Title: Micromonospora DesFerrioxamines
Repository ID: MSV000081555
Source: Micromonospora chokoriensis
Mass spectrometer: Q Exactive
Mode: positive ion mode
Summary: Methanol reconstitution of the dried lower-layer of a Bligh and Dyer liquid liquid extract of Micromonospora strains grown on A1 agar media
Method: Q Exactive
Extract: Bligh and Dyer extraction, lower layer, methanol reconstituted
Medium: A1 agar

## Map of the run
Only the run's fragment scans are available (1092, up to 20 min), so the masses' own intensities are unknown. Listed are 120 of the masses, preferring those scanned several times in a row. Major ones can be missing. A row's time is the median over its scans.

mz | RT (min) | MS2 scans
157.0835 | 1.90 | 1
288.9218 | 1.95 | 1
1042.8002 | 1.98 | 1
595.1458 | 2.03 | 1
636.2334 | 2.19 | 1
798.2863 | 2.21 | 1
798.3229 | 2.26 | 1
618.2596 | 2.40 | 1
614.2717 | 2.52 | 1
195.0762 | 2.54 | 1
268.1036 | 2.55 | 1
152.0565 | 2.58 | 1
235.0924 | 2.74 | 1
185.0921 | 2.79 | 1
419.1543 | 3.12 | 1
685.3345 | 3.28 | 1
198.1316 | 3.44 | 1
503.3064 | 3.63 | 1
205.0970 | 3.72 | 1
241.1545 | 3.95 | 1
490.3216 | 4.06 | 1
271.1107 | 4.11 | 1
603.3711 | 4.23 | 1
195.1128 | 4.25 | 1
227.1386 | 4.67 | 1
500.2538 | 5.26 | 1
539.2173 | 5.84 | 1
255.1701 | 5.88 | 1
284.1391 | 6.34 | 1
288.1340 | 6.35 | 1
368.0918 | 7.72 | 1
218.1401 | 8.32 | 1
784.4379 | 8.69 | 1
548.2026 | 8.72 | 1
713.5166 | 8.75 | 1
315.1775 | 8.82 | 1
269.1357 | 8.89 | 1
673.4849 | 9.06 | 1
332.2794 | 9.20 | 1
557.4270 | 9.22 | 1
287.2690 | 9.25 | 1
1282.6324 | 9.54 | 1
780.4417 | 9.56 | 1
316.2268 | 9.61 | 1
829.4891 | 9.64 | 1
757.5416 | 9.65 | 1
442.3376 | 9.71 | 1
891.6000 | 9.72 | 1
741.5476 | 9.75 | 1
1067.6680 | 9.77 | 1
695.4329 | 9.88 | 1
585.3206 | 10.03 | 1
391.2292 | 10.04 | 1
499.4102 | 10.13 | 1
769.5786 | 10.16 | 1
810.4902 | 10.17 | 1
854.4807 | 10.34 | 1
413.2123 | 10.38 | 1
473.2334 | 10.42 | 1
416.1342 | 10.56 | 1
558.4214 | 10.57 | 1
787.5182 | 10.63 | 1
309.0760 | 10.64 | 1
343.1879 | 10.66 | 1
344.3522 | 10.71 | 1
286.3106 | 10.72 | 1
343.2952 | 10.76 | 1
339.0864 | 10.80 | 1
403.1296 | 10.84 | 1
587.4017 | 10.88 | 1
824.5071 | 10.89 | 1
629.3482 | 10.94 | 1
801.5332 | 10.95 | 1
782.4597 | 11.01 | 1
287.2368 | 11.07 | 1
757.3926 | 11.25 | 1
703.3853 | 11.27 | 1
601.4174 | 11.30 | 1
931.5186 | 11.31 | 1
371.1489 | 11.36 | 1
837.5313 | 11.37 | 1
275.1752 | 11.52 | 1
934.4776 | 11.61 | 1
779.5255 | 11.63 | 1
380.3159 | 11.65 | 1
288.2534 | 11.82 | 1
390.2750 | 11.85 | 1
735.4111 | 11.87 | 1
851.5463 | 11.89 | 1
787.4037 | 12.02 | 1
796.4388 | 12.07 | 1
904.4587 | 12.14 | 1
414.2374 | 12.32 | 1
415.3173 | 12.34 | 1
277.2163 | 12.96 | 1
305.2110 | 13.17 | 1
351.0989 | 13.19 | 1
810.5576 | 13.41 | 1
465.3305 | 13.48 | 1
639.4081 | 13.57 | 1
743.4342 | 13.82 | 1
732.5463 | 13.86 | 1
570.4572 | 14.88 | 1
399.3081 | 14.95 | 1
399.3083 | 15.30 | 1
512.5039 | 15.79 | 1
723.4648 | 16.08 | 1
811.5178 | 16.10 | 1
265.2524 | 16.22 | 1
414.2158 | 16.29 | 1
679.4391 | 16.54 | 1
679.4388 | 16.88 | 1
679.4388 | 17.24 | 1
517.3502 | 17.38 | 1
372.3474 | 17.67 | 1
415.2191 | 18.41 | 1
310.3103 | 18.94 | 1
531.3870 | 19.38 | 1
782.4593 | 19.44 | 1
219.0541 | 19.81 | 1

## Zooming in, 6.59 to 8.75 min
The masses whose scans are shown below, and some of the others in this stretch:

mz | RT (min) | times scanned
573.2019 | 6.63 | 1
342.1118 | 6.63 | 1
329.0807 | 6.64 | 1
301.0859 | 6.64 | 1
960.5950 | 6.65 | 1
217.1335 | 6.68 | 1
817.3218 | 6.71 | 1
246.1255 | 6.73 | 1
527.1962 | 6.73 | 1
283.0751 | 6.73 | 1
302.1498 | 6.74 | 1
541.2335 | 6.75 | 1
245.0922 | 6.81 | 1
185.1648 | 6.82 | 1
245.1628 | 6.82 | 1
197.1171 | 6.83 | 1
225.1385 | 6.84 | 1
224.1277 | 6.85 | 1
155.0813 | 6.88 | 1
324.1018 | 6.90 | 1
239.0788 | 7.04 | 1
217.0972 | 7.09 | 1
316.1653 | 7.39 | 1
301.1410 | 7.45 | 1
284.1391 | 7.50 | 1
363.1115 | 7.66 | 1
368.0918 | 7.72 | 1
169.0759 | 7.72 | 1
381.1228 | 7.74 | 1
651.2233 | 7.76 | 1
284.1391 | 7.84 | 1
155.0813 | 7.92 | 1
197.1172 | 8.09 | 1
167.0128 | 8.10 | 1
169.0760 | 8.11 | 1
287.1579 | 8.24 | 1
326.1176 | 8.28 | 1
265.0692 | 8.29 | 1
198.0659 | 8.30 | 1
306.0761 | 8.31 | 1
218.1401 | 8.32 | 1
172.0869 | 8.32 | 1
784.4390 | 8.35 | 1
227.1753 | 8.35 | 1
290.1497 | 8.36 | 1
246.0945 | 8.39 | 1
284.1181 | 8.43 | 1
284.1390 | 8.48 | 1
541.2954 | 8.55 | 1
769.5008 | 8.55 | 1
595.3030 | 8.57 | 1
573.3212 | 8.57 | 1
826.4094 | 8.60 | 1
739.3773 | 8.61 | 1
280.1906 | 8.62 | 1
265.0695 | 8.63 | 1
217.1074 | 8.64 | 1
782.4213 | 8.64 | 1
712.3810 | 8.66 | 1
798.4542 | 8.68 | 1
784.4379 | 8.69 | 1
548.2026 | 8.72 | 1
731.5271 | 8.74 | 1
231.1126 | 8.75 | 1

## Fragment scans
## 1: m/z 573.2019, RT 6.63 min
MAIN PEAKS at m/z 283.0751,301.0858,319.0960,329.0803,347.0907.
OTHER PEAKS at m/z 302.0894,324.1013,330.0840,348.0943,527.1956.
Candidate ion formulas, none certain: C35H29N2O6+ 0.56. Top candidate: [M+H]+ of C35H28N2O6. Assuming C35H29N2O6+: peaks explained: 527.1956 C34H27N2O4+, 347.0907 C21H15O5+, 329.0803 C21H13O4+, 319.0960 C20H15O4+, 301.0858 C20H13O3+, 283.0751 C20H11O2+.

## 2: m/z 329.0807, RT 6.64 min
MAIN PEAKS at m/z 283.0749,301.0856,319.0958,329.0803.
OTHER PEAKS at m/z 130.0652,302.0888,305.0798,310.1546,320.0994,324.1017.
Ion formula probably C21H13O4+. (p = 0.63).
Peak formulas, by exact mass: 329.0803 C21H13O4+ precursor; 301.0856 C20H13O3+ (CO lost); 283.0749 C20H11O2+ (CH2O2 lost)

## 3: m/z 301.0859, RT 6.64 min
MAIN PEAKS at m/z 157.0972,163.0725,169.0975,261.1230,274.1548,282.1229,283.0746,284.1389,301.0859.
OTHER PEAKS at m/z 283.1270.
Precursor loses H2O to 283.0746. By mass alone: 169.0975 C8H13N2O2+, 157.0972 C7H13N2O2+.

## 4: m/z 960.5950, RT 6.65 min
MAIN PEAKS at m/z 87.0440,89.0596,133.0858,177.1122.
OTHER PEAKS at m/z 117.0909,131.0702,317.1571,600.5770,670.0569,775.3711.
[M+NH4]+ of C42H86O22, probably OCCOCCOCCOCCOCCOCCOCCOCCOCCOCCOCCOCCOCCOCCOCCOCCOCCOCCOCCOCCOCCO. (p = 0.77). Class: Organooxygen compounds.
Peak formulas, by exact mass: 177.1122 C8H17O4+ from *CCOCCOCCOCCO; 133.0858 C6H13O3+ from *CCOCCOCCO; 131.0702 C6H11O3+; 89.0596 C4H9O2+ from *CCOCCO; 87.0440 C4H7O2+
Ranked candidates for C42H86O22 [M+NH4]+: 77% OCCOCCOCCOCCOCCOCCOCCOCCOCCOCCOCCOCCOCCOCCOCCOCCOCCOCCOCCOCCOCCO; 23% something else

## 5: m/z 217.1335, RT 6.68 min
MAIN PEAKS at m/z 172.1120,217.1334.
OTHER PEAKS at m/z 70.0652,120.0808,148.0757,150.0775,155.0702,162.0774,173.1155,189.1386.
Likely formula C13H16N2O ([M+H]+, ion C13H17N2O+). (p = 0.71).
Peak formulas, by exact mass: 217.1334 C13H17N2O+ precursor; 189.1386 C12H17N2+ (CO lost); 172.1120 C12H14N+ (CH3NO lost); 148.0757 C9H10NO+ (C4H7N lost); 120.0808 C8H10N+ (C5H7NO lost); 70.0652 C4H8N+ (C9H9NO lost)
Ranked candidates for C13H16N2O [M+H]+: 8% O=C1NC2CCCN2C1Cc1ccccc1 (in silico); 4% O=C1NC(c2ccccc2)CN2CCCC12 (in silico); 88% something else

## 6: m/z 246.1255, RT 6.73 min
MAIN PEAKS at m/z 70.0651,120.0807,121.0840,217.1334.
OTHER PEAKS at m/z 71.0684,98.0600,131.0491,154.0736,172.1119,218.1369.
By mass alone: 120.0807 C8H10N+, 98.0600 C5H8NO+, 70.0651 C4H8N+. Possible markers: 120.0807 (phenylalanine immonium), 70.0651 (proline immonium).

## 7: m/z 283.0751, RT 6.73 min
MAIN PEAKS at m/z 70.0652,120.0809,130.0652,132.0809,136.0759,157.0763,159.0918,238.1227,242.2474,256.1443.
By mass alone: 159.0918 C10H11N2+, 157.0763 C10H9N2+, 136.0759 C8H10NO+, 132.0809 C9H10N+, 130.0652 C9H8N+, 120.0809 C8H10N+, 70.0652 C4H8N+. Possible markers: 136.0759 (tyrosine immonium), 130.0652 (indole methylene), 120.0809 (phenylalanine immonium).

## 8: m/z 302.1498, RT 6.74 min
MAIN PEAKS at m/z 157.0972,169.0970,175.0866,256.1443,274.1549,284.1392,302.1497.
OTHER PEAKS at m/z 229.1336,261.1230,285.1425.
Tentatively CC(C)C1NC(=O)C2CC3(O)c4ccccc4NC3N2C1=O or a related isomer (C16H19N3O3, [M+H]+). (p = 0.51).
Peak formulas, by exact mass: 302.1497 C16H20N3O3+ precursor; 284.1392 C16H18N3O2+ (H2O lost); 274.1549 C15H20N3O2+ (CO lost); 261.1230 C14H17N2O3+ (C2H3N lost); 256.1443 C15H18N3O+ (CH2O2 lost); 229.1336 C14H17N2O+ (C2H3NO2 lost); 175.0866 C10H11N2O+ (C6H9NO2 lost); 169.0970 C8H13N2O2+ (C8H7NO lost); 157.0972 C7H13N2O2+ (C9H7NO lost)
Ranked candidates for C16H19N3O3 [M+H]+: 46% CC(C)C1NC(=O)C2CC3(O)c4ccccc4NC3N2C1=O; 54% something else

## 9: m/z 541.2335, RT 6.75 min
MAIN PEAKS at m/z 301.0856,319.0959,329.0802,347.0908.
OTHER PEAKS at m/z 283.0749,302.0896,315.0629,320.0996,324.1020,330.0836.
Candidate ion formulas, none certain: C32H33N2O6+ 0.43.

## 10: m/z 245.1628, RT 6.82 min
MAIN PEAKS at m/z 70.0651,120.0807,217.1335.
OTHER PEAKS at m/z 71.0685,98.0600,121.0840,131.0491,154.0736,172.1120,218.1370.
By mass alone: 120.0807 C8H10N+, 98.0600 C5H8NO+, 70.0651 C4H8N+. Possible markers: 120.0807 (phenylalanine immonium), 70.0651 (proline immonium).

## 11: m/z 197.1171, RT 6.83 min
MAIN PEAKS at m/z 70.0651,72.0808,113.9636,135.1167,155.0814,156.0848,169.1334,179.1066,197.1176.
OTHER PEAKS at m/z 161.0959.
Precursor loses H2O to 179.1066, 2 H2O to 161.0959. By mass alone: 155.0814 C7H11N2O2+, 135.1167 C10H15+, 72.0808 C4H10N+.

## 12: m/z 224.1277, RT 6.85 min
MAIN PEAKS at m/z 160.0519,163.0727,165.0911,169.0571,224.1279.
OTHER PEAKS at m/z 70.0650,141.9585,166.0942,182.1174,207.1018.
Ion formula probably C12H18NO3+. This spectrum alone may not be enough to confirm it. (p = 0.69).
Peak formulas, by exact mass: 224.1279 C12H18NO3+ precursor; 207.1018 C12H15O3+ (NH3 lost); 182.1174 C10H16NO2+ (C2H2O lost); 165.0911 C10H13O2+ (C2H5NO lost); 160.0519 C10H8O2+•; 70.0650 C4H8N+ (C8H10O3 lost)

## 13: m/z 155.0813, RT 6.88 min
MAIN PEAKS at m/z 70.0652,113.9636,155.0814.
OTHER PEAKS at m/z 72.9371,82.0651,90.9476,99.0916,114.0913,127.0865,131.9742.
Composition C7H11N2O2+; not identified further.

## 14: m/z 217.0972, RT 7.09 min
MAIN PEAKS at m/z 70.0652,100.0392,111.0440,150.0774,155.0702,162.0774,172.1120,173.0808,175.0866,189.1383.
Precursor loses C2H2O to 175.0866. By mass alone: 162.0774 C7H8N5+, 150.0774 C6H8N5+, 111.0440 C6H7O2+, 70.0652 C4H8N+.

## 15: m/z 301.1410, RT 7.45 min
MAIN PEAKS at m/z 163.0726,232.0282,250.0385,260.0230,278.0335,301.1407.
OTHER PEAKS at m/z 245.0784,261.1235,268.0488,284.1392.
Ion formula probably C16H22NaO4+. This scan alone may not settle the call. Much of the strong signal is not assigned to this ion.

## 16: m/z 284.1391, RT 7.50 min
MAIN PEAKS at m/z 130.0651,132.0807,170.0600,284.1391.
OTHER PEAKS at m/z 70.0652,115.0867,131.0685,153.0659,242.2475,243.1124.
C16H17N3O2, seen as [M+H]+. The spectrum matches cyclo(L-Trp-L-Pro), O=C1NC(Cc2c[nH]c3ccccc23)C(=O)N2CCCC12 (MSI level 2). Regioisomers cannot be ruled out by MS2. Class: Organic acids and derivatives > Carboxylic acids and derivatives.
Peak formulas, by exact mass: 284.1391 C16H18N3O2+ precursor; 170.0600 C11H8NO+ (C5H10N2O lost); 153.0659 C7H9N2O2+ from *C1NC(=O)C2CCCN2C1=O; 132.0807 C9H10N+ from *Cc1c[nH]c2ccccc12; 130.0651 C9H8N+ indolylmethyl (quinolinium); 115.0867 C5H11N2O+ (C11H7NO lost)

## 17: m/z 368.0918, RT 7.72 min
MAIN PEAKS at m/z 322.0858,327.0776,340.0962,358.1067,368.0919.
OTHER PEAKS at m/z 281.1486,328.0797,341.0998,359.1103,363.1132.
Precursor loses CO to 340.0962, CH2O2 to 322.0858.

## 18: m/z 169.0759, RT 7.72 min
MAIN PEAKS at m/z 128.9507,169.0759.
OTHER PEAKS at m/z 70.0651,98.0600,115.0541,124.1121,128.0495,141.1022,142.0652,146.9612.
Composition C11H9N2+; not identified further.

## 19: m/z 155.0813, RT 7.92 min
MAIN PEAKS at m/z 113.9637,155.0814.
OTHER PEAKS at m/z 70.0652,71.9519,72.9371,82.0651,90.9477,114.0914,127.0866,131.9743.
Composition C7H11N2O2+; not identified further.

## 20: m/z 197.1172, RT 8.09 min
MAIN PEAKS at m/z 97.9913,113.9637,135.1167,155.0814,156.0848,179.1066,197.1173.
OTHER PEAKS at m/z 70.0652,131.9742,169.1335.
Composition C11H17O3+; not identified further.

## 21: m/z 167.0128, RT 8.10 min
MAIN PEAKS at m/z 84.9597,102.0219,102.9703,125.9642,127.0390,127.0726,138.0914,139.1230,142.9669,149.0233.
Unassigned.

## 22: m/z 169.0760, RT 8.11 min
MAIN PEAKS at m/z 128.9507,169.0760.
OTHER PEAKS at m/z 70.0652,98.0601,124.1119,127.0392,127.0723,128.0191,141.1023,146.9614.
Ion formula probably C11H9N2+. This spectrum alone may not be enough to confirm it.

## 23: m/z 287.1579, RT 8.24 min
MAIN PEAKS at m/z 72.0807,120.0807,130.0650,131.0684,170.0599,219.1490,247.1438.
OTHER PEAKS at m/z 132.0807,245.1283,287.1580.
By mass alone: 132.0807 C9H10N+, 130.0650 C9H8N+, 120.0807 C8H10N+, 72.0807 C4H10N+. Possible markers: 130.0650 (indole methylene).

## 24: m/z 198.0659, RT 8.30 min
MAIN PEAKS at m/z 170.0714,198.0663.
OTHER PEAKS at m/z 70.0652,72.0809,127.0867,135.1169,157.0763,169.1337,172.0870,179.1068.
Precursor loses CO to 170.0714. By mass alone: 170.0714 C10H8N3+, 72.0809 C4H10N+.

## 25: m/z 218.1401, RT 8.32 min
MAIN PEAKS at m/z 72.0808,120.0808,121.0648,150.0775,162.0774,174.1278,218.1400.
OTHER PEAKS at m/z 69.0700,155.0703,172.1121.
Likely formula C11H15N5 ([M+H]+, ion C11H16N5+). (p = 0.89).
Peak formulas, by exact mass: 218.1400 C11H16N5+ precursor; 162.0774 C7H8N5+ (C4H8 lost); 150.0775 C6H8N5+ (C5H8 lost); 120.0808 C8H10N+ (C3H6N4 lost); 72.0808 C4H10N+ (C7H6N4 lost); 69.0700 C5H9+ (C6H7N5 lost)
Ranked candidates for C11H15N5 [M+H]+: 40% 9-methyl-N-(3-methylbut-2-enyl)purin-6-amine, CC(C)=CCNc1ncnc2c1ncn2C; 11% CC(C)=CCNc1ncnc2c1cnn2C; 5% 7-methyl-N-(3-methylbut-2-enyl)purin-6-amine, CC(C)=CCNc1ncnc2ncn(C)c12; 3% N-methyl-N-(3-methylbut-2-enyl)-7H-purin-6-amine, CC(C)=CCN(C)c1ncnc2nc[nH]c12; 41% something else

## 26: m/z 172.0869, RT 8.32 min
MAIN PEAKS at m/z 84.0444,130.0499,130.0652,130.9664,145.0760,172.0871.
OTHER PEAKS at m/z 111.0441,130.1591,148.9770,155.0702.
Precursor loses HCN to 145.0760. By mass alone: 145.0760 C9H9N2+, 130.0652 C9H8N+. Possible markers: 130.0652 (indole methylene).

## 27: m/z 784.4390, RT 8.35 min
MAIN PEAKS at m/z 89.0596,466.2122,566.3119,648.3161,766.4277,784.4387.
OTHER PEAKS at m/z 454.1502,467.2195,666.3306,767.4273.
Precursor loses H2O to 766.4277. By mass alone: 89.0596 C4H9O2+. Possible markers: 89.0596 (polyethylene glycol unit).

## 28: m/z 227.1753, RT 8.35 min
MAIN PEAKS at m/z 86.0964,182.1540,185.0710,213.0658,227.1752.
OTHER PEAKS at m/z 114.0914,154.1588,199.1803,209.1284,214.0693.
Likely formula C12H22N2O2 ([M+H]+, ion C12H23N2O2+).

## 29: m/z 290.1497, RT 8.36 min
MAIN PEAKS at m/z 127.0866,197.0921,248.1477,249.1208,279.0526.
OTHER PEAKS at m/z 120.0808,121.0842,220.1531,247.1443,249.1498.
By mass alone: 127.0866 C6H11N2O+, 120.0808 C8H10N+.

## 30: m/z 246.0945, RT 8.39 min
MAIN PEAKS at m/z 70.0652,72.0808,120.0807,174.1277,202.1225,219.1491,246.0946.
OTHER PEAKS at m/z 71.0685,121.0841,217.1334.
By mass alone: 174.1277 C12H16N+, 120.0807 C8H10N+, 72.0808 C4H10N+, 70.0652 C4H8N+. Possible markers: 120.0807 (phenylalanine immonium), 70.0652 (proline immonium).

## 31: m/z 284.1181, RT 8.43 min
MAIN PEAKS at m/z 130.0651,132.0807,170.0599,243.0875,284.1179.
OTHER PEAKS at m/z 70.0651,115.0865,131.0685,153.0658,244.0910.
By mass alone: 132.0807 C9H10N+, 130.0651 C9H8N+. Possible markers: 130.0651 (indole methylene).

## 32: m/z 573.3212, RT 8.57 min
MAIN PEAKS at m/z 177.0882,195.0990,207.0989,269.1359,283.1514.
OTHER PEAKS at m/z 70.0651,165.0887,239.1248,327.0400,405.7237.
By mass alone: 70.0651 C4H8N+.

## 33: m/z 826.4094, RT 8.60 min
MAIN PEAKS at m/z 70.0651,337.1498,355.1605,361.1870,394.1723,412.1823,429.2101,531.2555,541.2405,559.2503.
By mass alone: 70.0651 C4H8N+. Possible markers: 70.0651 (proline immonium).

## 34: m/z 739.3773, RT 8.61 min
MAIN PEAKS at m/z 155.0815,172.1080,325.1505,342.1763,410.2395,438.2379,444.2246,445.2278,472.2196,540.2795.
By mass alone: 172.1080 C7H14N3O2+, 155.0815 C7H11N2O2+.

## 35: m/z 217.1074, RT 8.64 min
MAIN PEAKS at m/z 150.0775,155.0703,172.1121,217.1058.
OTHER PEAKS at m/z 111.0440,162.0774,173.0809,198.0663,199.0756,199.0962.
Likely formula C10H16O5 ([M+H]+, ion C10H17O5+). This scan alone may not settle the call. (p = 0.72).
Peak formulas, by exact mass: 217.1058 C10H17O5+ precursor; 199.0962 C10H15O4+ (H2O lost); 173.0809 C8H13O4+ (C2H4O lost); 155.0703 C8H11O3+ (C2H6O2 lost); 111.0440 C6H7O2+ (C4H10O3 lost)
Ranked candidates: 24% Lactone G (AA-DEG), O=C1CCCCC(=O)OCCOCCO1 as [M+H]+; 14% bis(2-hydroxyethyl) hexanedioate, O=C(CCCCC(=O)OCCO)OCCO as [M+H-H2O]+; 62% something else

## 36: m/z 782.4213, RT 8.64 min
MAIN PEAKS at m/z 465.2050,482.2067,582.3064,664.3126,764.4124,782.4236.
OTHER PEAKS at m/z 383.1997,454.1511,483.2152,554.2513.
Precursor loses H2O to 764.4124.

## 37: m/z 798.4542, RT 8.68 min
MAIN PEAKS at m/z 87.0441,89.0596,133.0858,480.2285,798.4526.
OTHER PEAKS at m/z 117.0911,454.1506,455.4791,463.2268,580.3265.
By mass alone: 133.0858 C6H13O3+, 117.0911 C6H13O2+, 89.0596 C4H9O2+, 87.0441 C4H7O2+. Possible markers: 133.0858 (polyethylene glycol unit), 89.0596 (polyethylene glycol unit).

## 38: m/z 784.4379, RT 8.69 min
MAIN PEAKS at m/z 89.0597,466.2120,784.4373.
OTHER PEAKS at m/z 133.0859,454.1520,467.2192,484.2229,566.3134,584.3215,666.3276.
By mass alone: 133.0859 C6H13O3+, 89.0597 C4H9O2+. Possible markers: 133.0859 (polyethylene glycol unit), 89.0597 (polyethylene glycol unit).

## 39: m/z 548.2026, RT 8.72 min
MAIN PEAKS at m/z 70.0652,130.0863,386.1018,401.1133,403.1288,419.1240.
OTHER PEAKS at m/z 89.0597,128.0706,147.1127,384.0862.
By mass alone: 130.0863 C6H12NO2+, 128.0706 C6H10NO2+, 89.0597 C4H9O2+, 70.0652 C4H8N+. Possible markers: 70.0652 (proline immonium). Candidate ion formulas, none certain: C29H30N3O8+ 0.14.

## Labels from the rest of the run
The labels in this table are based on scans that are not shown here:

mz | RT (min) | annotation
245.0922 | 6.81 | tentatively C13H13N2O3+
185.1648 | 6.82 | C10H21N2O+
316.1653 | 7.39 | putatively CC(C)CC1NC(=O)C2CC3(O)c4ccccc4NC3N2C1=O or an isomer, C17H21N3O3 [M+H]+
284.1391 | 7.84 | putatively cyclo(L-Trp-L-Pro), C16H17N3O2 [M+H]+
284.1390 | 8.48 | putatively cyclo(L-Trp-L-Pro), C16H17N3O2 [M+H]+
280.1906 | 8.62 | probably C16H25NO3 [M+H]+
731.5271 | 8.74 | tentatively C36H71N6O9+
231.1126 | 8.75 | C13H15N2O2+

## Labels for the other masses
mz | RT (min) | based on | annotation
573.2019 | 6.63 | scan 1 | unlabelled
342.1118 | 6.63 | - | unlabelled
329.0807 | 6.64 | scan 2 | tentatively C21H13O4+
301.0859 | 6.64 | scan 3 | unlabelled
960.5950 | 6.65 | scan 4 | likely OCCOCCOCCOCCOCCOCCOCCOCCOCCOCCOCCOCCOCCOCCOCCOCCOCCOCCOCCOCCOCCO, C42H86O22 [M+NH4]+, usually a lab contaminant
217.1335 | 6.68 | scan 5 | probably C13H16N2O [M+H]+
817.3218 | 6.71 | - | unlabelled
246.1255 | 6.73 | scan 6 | unlabelled
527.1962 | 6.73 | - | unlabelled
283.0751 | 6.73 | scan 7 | unlabelled
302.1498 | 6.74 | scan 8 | tentatively CC(C)C1NC(=O)C2CC3(O)c4ccccc4NC3N2C1=O or an isomer, C16H19N3O3 [M+H]+
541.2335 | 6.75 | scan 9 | unlabelled
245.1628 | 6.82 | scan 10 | unlabelled
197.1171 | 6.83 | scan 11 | unlabelled
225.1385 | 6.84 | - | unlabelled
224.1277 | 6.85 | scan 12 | tentatively C12H18NO3+
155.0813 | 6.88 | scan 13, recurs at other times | probably C7H11N2O2+ (perhaps background, or a peak's tail)
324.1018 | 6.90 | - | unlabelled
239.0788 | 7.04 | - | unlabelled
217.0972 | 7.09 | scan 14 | unlabelled
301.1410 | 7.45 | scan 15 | tentatively C16H22NaO4+ (the spectrum may be mixed)
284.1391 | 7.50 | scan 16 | putatively cyclo(L-Trp-L-Pro), C16H17N3O2 [M+H]+
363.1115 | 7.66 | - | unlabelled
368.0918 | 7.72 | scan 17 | unlabelled
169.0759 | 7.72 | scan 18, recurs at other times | probably C11H9N2+ (perhaps background, or a peak's tail)
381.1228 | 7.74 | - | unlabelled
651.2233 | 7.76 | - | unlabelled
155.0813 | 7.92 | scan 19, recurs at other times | probably C7H11N2O2+ (perhaps background, or a peak's tail)
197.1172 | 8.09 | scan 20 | probably C11H17O3+
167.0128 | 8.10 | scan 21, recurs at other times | unlabelled (perhaps background, or a peak's tail)
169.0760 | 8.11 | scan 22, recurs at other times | tentatively C11H9N2+ (perhaps background, or a peak's tail)
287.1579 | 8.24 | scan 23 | unlabelled
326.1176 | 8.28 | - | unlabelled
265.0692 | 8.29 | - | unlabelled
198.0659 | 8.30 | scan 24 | unlabelled
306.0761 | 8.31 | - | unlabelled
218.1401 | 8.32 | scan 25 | probably C11H15N5 [M+H]+
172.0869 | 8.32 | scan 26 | unlabelled
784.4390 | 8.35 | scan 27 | unlabelled
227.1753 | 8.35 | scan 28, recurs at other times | probably C12H22N2O2 [M+H]+ (perhaps background, or a peak's tail)
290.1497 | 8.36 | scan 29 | unlabelled
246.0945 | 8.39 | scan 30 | unlabelled
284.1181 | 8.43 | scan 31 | unlabelled
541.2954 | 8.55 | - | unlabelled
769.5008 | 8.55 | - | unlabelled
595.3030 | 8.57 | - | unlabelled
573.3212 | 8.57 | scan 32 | unlabelled
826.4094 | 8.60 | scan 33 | unlabelled
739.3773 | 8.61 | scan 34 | unlabelled
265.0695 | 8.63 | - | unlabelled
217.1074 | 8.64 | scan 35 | probably C10H16O5 [M+H]+
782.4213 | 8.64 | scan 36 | unlabelled
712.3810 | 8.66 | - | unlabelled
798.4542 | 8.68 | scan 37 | unlabelled
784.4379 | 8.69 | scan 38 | unlabelled
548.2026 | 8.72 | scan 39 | unlabelled